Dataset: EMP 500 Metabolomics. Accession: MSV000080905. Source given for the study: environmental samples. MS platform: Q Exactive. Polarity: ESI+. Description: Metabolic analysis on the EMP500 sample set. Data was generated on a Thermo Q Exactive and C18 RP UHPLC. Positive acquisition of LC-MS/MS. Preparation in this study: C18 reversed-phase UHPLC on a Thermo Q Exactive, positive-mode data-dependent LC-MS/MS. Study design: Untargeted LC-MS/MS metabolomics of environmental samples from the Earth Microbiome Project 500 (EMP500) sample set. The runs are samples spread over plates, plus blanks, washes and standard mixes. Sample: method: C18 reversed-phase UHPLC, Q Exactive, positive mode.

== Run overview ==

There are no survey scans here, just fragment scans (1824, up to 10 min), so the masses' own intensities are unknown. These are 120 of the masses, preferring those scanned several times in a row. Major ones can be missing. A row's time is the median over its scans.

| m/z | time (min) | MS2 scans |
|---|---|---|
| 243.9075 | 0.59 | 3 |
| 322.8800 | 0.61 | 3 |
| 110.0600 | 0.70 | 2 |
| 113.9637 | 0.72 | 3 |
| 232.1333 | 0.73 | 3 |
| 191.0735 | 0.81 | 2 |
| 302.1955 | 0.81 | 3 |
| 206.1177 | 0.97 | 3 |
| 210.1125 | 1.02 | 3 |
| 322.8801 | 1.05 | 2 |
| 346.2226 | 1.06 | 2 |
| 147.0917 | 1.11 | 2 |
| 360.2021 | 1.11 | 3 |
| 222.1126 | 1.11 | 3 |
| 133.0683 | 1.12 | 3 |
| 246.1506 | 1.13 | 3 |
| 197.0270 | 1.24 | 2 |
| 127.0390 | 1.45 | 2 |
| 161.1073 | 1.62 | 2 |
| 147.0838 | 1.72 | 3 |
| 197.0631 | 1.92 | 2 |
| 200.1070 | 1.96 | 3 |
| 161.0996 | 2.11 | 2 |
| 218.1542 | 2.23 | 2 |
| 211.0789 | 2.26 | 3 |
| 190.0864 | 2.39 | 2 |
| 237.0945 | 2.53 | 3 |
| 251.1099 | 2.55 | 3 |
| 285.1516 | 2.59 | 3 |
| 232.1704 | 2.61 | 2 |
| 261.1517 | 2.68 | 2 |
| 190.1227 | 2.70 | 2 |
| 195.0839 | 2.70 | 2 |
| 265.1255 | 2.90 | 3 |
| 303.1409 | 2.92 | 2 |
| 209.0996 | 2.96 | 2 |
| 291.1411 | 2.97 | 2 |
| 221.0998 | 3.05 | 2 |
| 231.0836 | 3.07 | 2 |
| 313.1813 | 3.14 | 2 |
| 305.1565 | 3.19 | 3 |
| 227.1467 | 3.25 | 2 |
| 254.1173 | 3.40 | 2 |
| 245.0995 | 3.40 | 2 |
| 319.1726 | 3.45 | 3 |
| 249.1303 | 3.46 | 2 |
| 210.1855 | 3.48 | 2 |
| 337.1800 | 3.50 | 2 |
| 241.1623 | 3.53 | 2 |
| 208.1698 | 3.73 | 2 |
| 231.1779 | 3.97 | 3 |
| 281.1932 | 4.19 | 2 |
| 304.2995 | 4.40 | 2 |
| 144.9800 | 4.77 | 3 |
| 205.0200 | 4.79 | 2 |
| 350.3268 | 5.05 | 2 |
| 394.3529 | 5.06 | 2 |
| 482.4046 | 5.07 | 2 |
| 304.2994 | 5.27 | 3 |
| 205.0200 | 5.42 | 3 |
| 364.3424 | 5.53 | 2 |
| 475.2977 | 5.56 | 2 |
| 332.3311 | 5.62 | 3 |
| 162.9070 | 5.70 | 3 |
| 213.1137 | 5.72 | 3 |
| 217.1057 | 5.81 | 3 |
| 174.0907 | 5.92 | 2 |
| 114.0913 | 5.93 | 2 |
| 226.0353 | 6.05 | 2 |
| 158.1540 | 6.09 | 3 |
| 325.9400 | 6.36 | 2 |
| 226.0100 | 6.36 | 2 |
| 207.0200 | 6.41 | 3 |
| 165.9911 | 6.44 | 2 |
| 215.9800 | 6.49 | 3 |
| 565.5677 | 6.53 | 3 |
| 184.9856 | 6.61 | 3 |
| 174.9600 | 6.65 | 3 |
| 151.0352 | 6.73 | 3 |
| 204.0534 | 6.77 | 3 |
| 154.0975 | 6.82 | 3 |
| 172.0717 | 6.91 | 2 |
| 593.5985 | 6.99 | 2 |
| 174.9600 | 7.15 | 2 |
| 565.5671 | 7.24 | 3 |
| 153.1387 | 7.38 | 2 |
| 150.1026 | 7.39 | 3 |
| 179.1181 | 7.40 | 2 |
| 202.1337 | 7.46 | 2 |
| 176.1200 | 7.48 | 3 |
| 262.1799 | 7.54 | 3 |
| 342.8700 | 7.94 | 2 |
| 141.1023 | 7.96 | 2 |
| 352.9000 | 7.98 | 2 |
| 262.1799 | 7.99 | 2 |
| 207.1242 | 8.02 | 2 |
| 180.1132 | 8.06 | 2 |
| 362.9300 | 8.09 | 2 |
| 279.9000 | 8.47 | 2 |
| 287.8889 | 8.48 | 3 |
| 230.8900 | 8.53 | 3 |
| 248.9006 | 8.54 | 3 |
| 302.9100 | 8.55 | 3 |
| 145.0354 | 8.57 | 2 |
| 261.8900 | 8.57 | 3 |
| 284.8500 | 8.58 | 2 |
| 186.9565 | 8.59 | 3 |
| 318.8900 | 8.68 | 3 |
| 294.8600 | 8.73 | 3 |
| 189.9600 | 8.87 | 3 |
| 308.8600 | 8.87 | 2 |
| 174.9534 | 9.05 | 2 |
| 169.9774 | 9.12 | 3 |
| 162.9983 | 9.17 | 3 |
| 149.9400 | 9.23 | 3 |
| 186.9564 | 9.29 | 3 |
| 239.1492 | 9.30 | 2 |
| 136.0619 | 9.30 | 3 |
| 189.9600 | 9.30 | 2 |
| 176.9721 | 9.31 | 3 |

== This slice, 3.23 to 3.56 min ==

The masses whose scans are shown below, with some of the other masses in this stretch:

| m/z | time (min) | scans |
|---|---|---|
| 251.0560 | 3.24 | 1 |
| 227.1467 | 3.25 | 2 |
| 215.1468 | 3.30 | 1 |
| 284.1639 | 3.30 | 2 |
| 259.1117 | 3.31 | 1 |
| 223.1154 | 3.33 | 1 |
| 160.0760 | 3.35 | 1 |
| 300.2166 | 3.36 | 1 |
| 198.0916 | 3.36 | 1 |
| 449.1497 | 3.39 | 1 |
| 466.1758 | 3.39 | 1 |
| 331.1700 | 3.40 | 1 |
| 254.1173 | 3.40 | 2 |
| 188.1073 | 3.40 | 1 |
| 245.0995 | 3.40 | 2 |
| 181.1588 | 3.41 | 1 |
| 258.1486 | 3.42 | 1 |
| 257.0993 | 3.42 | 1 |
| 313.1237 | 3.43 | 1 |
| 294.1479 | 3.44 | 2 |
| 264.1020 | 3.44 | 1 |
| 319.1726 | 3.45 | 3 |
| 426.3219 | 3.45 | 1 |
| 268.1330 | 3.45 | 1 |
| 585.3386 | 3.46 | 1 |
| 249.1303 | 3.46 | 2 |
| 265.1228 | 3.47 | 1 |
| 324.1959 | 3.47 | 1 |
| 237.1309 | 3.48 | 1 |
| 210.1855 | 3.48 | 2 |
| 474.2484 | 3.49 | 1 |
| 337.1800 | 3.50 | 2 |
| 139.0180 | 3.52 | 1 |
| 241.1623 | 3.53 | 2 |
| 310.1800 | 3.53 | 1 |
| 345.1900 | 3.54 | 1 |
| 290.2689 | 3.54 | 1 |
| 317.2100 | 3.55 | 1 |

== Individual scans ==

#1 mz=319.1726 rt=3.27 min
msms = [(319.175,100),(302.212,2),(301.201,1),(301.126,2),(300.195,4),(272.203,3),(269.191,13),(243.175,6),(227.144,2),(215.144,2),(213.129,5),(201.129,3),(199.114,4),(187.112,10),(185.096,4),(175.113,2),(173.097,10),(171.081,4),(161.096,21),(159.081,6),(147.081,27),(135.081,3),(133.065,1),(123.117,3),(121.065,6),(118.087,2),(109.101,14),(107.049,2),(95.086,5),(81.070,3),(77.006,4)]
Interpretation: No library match. Tentative formulas, best first: C19H27O2S+, score 0.21. Low-mass fragments fit 135.081 C9H11O+, 123.117 C9H15+, 118.087 C5H12NO2+, 109.101 C8H13+, 95.086 C7H11+, 81.070 C6H9+.

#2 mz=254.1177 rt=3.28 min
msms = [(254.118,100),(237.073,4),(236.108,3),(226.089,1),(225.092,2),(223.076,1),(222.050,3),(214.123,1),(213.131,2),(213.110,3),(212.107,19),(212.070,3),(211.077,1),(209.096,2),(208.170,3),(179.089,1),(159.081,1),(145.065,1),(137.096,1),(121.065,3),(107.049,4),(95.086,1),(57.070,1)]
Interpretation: Best ion formula, uncertain: C16H16NO2+. Confidence 0.63.
Peaks: 254.118 precursor | 236.108 C16H14NO+ (loss of H2O) | 225.092 C15H13O2+ (loss of CH3N) | 223.076 C15H11O2+ (loss of CH5N) | 212.107 C14H14NO+ (loss of C2H2O) | 212.070 C13H10NO2+ (loss of C3H6) | 211.077 C14H11O2+ (loss of C2H5N) | 209.096 C15H13O+ (loss of CH3NO) | 159.081 C11H11O+ (loss of C5H5NO) | 145.065 C10H9O+ (loss of C6H7NO) | 121.065 C8H9O+ (loss of C8H7NO) | 107.049 C7H7O+ (loss of C9H9NO) | 95.086 C7H11+ (loss of C9H5NO2) | 57.070 C4H9+ (loss of C12H7NO2)

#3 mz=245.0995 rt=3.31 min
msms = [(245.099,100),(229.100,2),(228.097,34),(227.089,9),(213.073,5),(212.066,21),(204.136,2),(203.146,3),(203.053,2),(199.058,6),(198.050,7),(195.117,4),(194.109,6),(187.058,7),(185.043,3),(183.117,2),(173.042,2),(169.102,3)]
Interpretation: Best ion formula, uncertain: C15H17OS+. Confidence 0.53.
Peaks: 245.099 precursor | 228.097 C15H16S+• | 227.089 C15H15S+ (loss of H2O) | 213.073 C14H13S+ (loss of CH4O) | 212.066 C14H12S+• | 203.053 C12H11OS+ (loss of C3H6) | 199.058 C13H11S+ (loss of C2H6O) | 198.050 C13H10S+• | 195.117 C15H15+ (loss of H2OS) | 194.109 C15H14+• | 187.058 C12H11S+ (loss of C3H6O) | 185.043 C12H9S+ (loss of C3H8O) | 183.117 C14H15+ (loss of CH2OS) | 173.042 C11H9S+ (loss of C4H8O) | 169.102 C13H13+ (loss of C2H4OS)

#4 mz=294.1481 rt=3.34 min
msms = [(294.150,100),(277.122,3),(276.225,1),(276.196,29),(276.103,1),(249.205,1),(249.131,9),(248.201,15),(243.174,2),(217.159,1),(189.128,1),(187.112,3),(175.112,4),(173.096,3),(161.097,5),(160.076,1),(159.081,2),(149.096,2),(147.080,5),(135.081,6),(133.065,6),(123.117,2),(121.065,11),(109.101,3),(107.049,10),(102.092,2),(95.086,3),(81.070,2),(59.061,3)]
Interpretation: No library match. Formula: undetermined. Low-mass fragments fit 135.081 C9H11O+, 123.117 C9H15+, 109.101 C8H13+, 102.092 C5H12NO+, 95.086 C7H11+, 81.070 C6H9+, 59.061 C2H7N2+.

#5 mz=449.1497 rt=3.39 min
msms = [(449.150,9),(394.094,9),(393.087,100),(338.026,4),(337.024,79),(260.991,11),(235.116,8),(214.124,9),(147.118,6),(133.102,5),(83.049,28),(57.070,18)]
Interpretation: Tentatively CC(C)(C)c1ccc(OP2(=O)OCC3(COP(=O)(O)OC3)CO2)c(C(C)(C)C)c1 (C19H30O8P2, [M+H]+). Confidence 0.53.
Candidates for C19H30O8P2 [M+H]+, with the chance of each: CC(C)(C)c1ccc(OP2(=O)OCC3(COP(=O)(O)OC3)CO2)c(C(C)(C)C)c1: 0.53 | not listed: 0.47
Peaks: 449.150 precursor | 393.087 C15H23O8P2+ (loss of C4H8) | 337.024 C11H15O8P2+ (loss of C8H16) | 147.118 C11H15+ | 133.102 C10H13+ | 83.049 C5H7O+ | 57.070 C4H9+

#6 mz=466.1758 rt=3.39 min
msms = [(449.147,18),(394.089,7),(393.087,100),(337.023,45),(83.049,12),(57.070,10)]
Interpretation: Elutes with scan 5, and the two masses fit one molecule, C19H30O8P2, as [M+H]+ there and [M+NH4]+ here. Going by this scan only: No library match. Formula: undetermined. Low-mass fragments fit 83.049 C5H7O+, 57.070 C4H9+.

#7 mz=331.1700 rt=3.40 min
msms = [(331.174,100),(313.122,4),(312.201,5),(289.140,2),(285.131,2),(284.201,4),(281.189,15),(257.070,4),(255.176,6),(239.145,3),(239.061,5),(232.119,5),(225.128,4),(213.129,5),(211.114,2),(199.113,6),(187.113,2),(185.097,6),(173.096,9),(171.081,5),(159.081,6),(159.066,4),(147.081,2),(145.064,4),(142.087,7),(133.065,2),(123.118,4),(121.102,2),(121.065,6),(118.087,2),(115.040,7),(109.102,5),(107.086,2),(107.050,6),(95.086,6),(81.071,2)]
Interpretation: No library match. Formula: undetermined. Low-mass fragments fit 142.087 C7H12NO2+, 123.118 C9H15+, 121.102 C9H13+, 121.065 C8H9O+, 118.087 C5H12NO2+, 115.040 C5H7O3+, 109.102 C8H13+, 107.086 C8H11+, 107.050 C7H7O+, 95.086 C7H11+, 81.071 C6H9+.

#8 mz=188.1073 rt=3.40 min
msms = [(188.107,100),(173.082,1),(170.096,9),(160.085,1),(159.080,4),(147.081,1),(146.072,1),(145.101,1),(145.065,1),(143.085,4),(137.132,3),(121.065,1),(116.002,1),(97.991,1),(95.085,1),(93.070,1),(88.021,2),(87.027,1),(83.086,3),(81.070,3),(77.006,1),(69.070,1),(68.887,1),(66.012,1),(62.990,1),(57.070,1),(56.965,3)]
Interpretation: Likely formula C12H13NO ([M+H]+, ion C12H14NO+). Confidence 0.83.
Peaks: 188.107 precursor | 170.096 C12H12N+ (loss of H2O) | 159.080 C11H11O+ (loss of CH3N) | 147.081 C10H11O+ (loss of C2H3N) | 145.101 C11H13+ (loss of HNCO) | 145.065 C10H9O+ (loss of C2H5N) | 143.085 C11H11+ (loss of CH3NO) | 121.065 C8H9O+ (loss of C4H5N) | 95.085 C7H11+ (loss of C5H3NO) | 93.070 C7H9+ (loss of C5H5NO) | 83.086 C6H11+ (loss of C6H3NO) | 81.070 C6H9+ (loss of C6H5NO) | 69.070 C5H9+ (loss of C7H5NO) | 57.070 C4H9+ (loss of C8H5NO)

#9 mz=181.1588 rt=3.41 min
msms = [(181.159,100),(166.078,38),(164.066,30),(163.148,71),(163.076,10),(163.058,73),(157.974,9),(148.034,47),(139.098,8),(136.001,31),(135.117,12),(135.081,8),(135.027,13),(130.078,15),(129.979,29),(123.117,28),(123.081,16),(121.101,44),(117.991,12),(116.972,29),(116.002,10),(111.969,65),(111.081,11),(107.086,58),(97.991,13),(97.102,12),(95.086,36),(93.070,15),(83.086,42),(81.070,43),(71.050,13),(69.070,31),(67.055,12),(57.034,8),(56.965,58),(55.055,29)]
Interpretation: Composition C12H21O+; not identified further.

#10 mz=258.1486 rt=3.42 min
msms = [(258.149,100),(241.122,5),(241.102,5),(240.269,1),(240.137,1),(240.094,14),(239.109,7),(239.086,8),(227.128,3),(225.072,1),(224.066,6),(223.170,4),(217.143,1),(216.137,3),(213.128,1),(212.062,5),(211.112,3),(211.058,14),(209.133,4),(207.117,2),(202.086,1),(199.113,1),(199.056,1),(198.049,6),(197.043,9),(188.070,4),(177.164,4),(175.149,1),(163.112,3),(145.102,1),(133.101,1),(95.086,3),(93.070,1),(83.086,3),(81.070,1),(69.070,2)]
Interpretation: Best ion formula, uncertain: C16H20NO2+.

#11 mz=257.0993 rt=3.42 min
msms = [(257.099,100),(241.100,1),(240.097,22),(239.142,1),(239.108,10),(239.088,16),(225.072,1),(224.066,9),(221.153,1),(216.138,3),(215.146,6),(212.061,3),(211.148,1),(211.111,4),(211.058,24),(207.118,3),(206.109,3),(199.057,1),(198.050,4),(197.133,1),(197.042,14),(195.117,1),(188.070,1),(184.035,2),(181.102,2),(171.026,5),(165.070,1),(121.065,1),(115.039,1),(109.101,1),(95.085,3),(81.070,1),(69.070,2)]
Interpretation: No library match. Tentative formulas, best first: C16H17OS+, score 0.86; C10H18NaO6+, score 0.14. Under C16H17OS+: peaks explained: 239.088 C16H15S+, 211.111 C15H15O+, 211.058 C14H11S+, 207.118 C16H15+, 199.057 C13H11S+, 197.133 C15H17+, 197.042 C13H9S+, 195.117 C15H15+, 181.102 C14H13+, 171.026 C11H7S+, 165.070 C13H9+, 121.065 C8H9O+, 109.101 C8H13+, 95.085 C7H11+, 81.070 C6H9+, 69.070 C5H9+. Precursor loses H2O to 239.088, C2H6O to 211.058.

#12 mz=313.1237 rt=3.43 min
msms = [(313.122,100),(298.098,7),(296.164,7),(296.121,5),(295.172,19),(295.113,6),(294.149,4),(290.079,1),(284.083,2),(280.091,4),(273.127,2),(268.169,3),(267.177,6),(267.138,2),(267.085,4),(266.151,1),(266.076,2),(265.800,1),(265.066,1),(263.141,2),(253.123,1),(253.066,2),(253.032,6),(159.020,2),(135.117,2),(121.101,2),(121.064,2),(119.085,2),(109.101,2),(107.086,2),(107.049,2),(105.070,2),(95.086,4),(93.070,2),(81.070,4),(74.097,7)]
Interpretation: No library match. Formula: undetermined. Precursor loses H2O to 295.113. Low-mass fragments fit 135.117 C10H15+, 121.101 C9H13+, 119.085 C9H11+, 109.101 C8H13+, 107.086 C8H11+, 105.070 C8H9+, 95.086 C7H11+, 93.070 C7H9+, 81.070 C6H9+, 74.097 C4H12N+.

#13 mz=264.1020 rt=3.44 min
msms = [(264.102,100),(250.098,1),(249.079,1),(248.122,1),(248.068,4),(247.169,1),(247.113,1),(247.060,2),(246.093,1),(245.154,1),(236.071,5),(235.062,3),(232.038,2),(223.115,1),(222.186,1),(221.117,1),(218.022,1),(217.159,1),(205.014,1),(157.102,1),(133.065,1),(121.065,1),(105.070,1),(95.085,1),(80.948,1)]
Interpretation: Best ion formula, uncertain: C17H14NO2+.

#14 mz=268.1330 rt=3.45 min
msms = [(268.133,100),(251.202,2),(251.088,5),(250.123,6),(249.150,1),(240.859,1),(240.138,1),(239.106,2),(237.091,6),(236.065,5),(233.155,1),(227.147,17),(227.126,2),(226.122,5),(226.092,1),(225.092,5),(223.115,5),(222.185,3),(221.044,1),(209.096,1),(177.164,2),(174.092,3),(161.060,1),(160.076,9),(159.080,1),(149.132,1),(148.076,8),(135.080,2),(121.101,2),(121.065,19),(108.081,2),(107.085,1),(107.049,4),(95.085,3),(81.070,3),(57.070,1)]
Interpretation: Likely formula C17H17NO2 ([M+H]+, ion C17H18NO2+). Confidence 0.72.
Peaks: 268.133 precursor | 250.123 C17H16NO+ (loss of H2O) | 240.138 C16H18NO+ (loss of CO) | 239.106 C16H15O2+ (loss of CH3N) | 237.091 C16H13O2+ (loss of CH5N) | 226.122 C15H16NO+ (loss of C2H2O) | 225.092 C15H13O2+ (loss of C2H5N) | 209.096 C15H13O+ (loss of C2H5NO) | 174.092 C11H12NO+ (loss of C6H6O) | 161.060 C10H9O2+ (loss of C7H9N) | 160.076 C10H10NO+ (loss of C7H8O) | 159.080 C11H11O+ (loss of C6H7NO) | 148.076 C9H10NO+ (loss of C8H8O) | 135.080 C9H11O+ (loss of C8H7NO) | 121.101 C9H13+ (loss of C8H5NO2) | 121.065 C8H9O+ (loss of C9H9NO) | 108.081 C7H10N+ (loss of C10H8O2) | 107.085 C8H11+ (loss of C9H7NO2) | 107.049 C7H7O+ (loss of C10H11NO) | 95.085 C7H11+ (loss of C10H7NO2) | 81.070 C6H9+ (loss of C11H9NO2) | 57.070 C4H9+

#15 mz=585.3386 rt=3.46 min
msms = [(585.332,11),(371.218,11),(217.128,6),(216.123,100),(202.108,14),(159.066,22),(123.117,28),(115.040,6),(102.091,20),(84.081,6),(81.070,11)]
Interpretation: Best ion formula, uncertain: C29H49N2O10+. Confidence 0.58.
Peaks: 585.332 precursor | 371.218 C18H31N2O6+ | 216.123 C10H18NO4+ | 202.108 C9H16NO4+ | 159.066 C7H11O4+ | 123.117 C9H15+ | 115.040 C5H7O3+ | 102.091 C5H12NO+ | 84.081 C5H10N+ | 81.070 C6H9+

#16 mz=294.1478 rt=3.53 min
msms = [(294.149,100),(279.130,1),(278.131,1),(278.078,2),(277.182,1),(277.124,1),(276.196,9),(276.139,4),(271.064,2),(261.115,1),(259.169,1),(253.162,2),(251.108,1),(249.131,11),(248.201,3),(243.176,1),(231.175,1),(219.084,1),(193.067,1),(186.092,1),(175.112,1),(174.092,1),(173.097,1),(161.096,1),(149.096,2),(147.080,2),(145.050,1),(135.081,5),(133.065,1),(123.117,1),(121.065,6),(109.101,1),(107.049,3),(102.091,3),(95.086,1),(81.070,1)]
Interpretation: Best ion formula, uncertain: C19H20NO2+. Possibly formed in the source.

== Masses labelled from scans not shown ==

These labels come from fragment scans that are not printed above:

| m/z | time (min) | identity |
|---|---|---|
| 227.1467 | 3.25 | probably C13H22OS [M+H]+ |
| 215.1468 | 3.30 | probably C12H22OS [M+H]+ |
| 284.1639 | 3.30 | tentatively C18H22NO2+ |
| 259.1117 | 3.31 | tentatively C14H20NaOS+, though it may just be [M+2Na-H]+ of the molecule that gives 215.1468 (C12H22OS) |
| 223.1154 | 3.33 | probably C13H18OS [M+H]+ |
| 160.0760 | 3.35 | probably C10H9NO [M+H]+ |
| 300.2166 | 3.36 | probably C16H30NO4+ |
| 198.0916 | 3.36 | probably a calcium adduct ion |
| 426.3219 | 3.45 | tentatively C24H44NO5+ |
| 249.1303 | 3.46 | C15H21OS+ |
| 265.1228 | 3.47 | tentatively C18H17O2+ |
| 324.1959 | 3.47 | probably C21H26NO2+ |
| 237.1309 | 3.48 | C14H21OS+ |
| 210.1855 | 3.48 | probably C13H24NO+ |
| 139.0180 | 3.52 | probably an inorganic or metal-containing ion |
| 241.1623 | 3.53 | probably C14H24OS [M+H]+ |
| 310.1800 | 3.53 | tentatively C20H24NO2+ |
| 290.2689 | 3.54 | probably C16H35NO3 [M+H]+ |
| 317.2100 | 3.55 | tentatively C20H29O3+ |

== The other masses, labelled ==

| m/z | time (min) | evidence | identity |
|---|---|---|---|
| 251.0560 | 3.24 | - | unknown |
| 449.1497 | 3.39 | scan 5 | tentatively CC(C)(C)c1ccc(OP2(=O)OCC3(COP(=O)(O)OC3)CO2)c(C(C)(C)C)c1, C19H30O8P2 [M+H]+, usually a lab contaminant |
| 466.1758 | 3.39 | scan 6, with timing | probably [M+NH4]+ of the molecule that gives 449.1497 (C19H30O8P2), usually a lab contaminant |
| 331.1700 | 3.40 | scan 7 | unknown |
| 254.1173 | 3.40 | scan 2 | tentatively C16H16NO2+ |
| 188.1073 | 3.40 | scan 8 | probably C12H13NO [M+H]+ |
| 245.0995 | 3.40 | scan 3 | tentatively C15H17OS+ |
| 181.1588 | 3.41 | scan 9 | probably C12H21O+ |
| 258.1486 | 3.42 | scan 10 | tentatively C16H20NO2+ |
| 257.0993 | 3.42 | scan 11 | unknown |
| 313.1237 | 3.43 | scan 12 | unknown |
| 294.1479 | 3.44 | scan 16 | tentatively C19H20NO2+ |
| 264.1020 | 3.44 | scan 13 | tentatively C17H14NO2+ |
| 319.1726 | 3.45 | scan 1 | unknown |
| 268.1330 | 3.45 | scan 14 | probably C17H17NO2 [M+H]+ |
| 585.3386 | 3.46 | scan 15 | tentatively C29H49N2O10+ |
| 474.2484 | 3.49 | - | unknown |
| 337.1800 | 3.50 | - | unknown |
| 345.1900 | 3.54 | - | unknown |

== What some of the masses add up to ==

- At 3.39 min, 2 masses probably come from one molecule, tentatively CC(C)(C)c1ccc(OP2(=O)OCC3(COP(=O)(O)OC3)CO2)c(C(C)(C)C)c1 (C19H30O8P2), usually a lab contaminant: 449.1497 [M+H]+ and 466.1758 [M+NH4]+.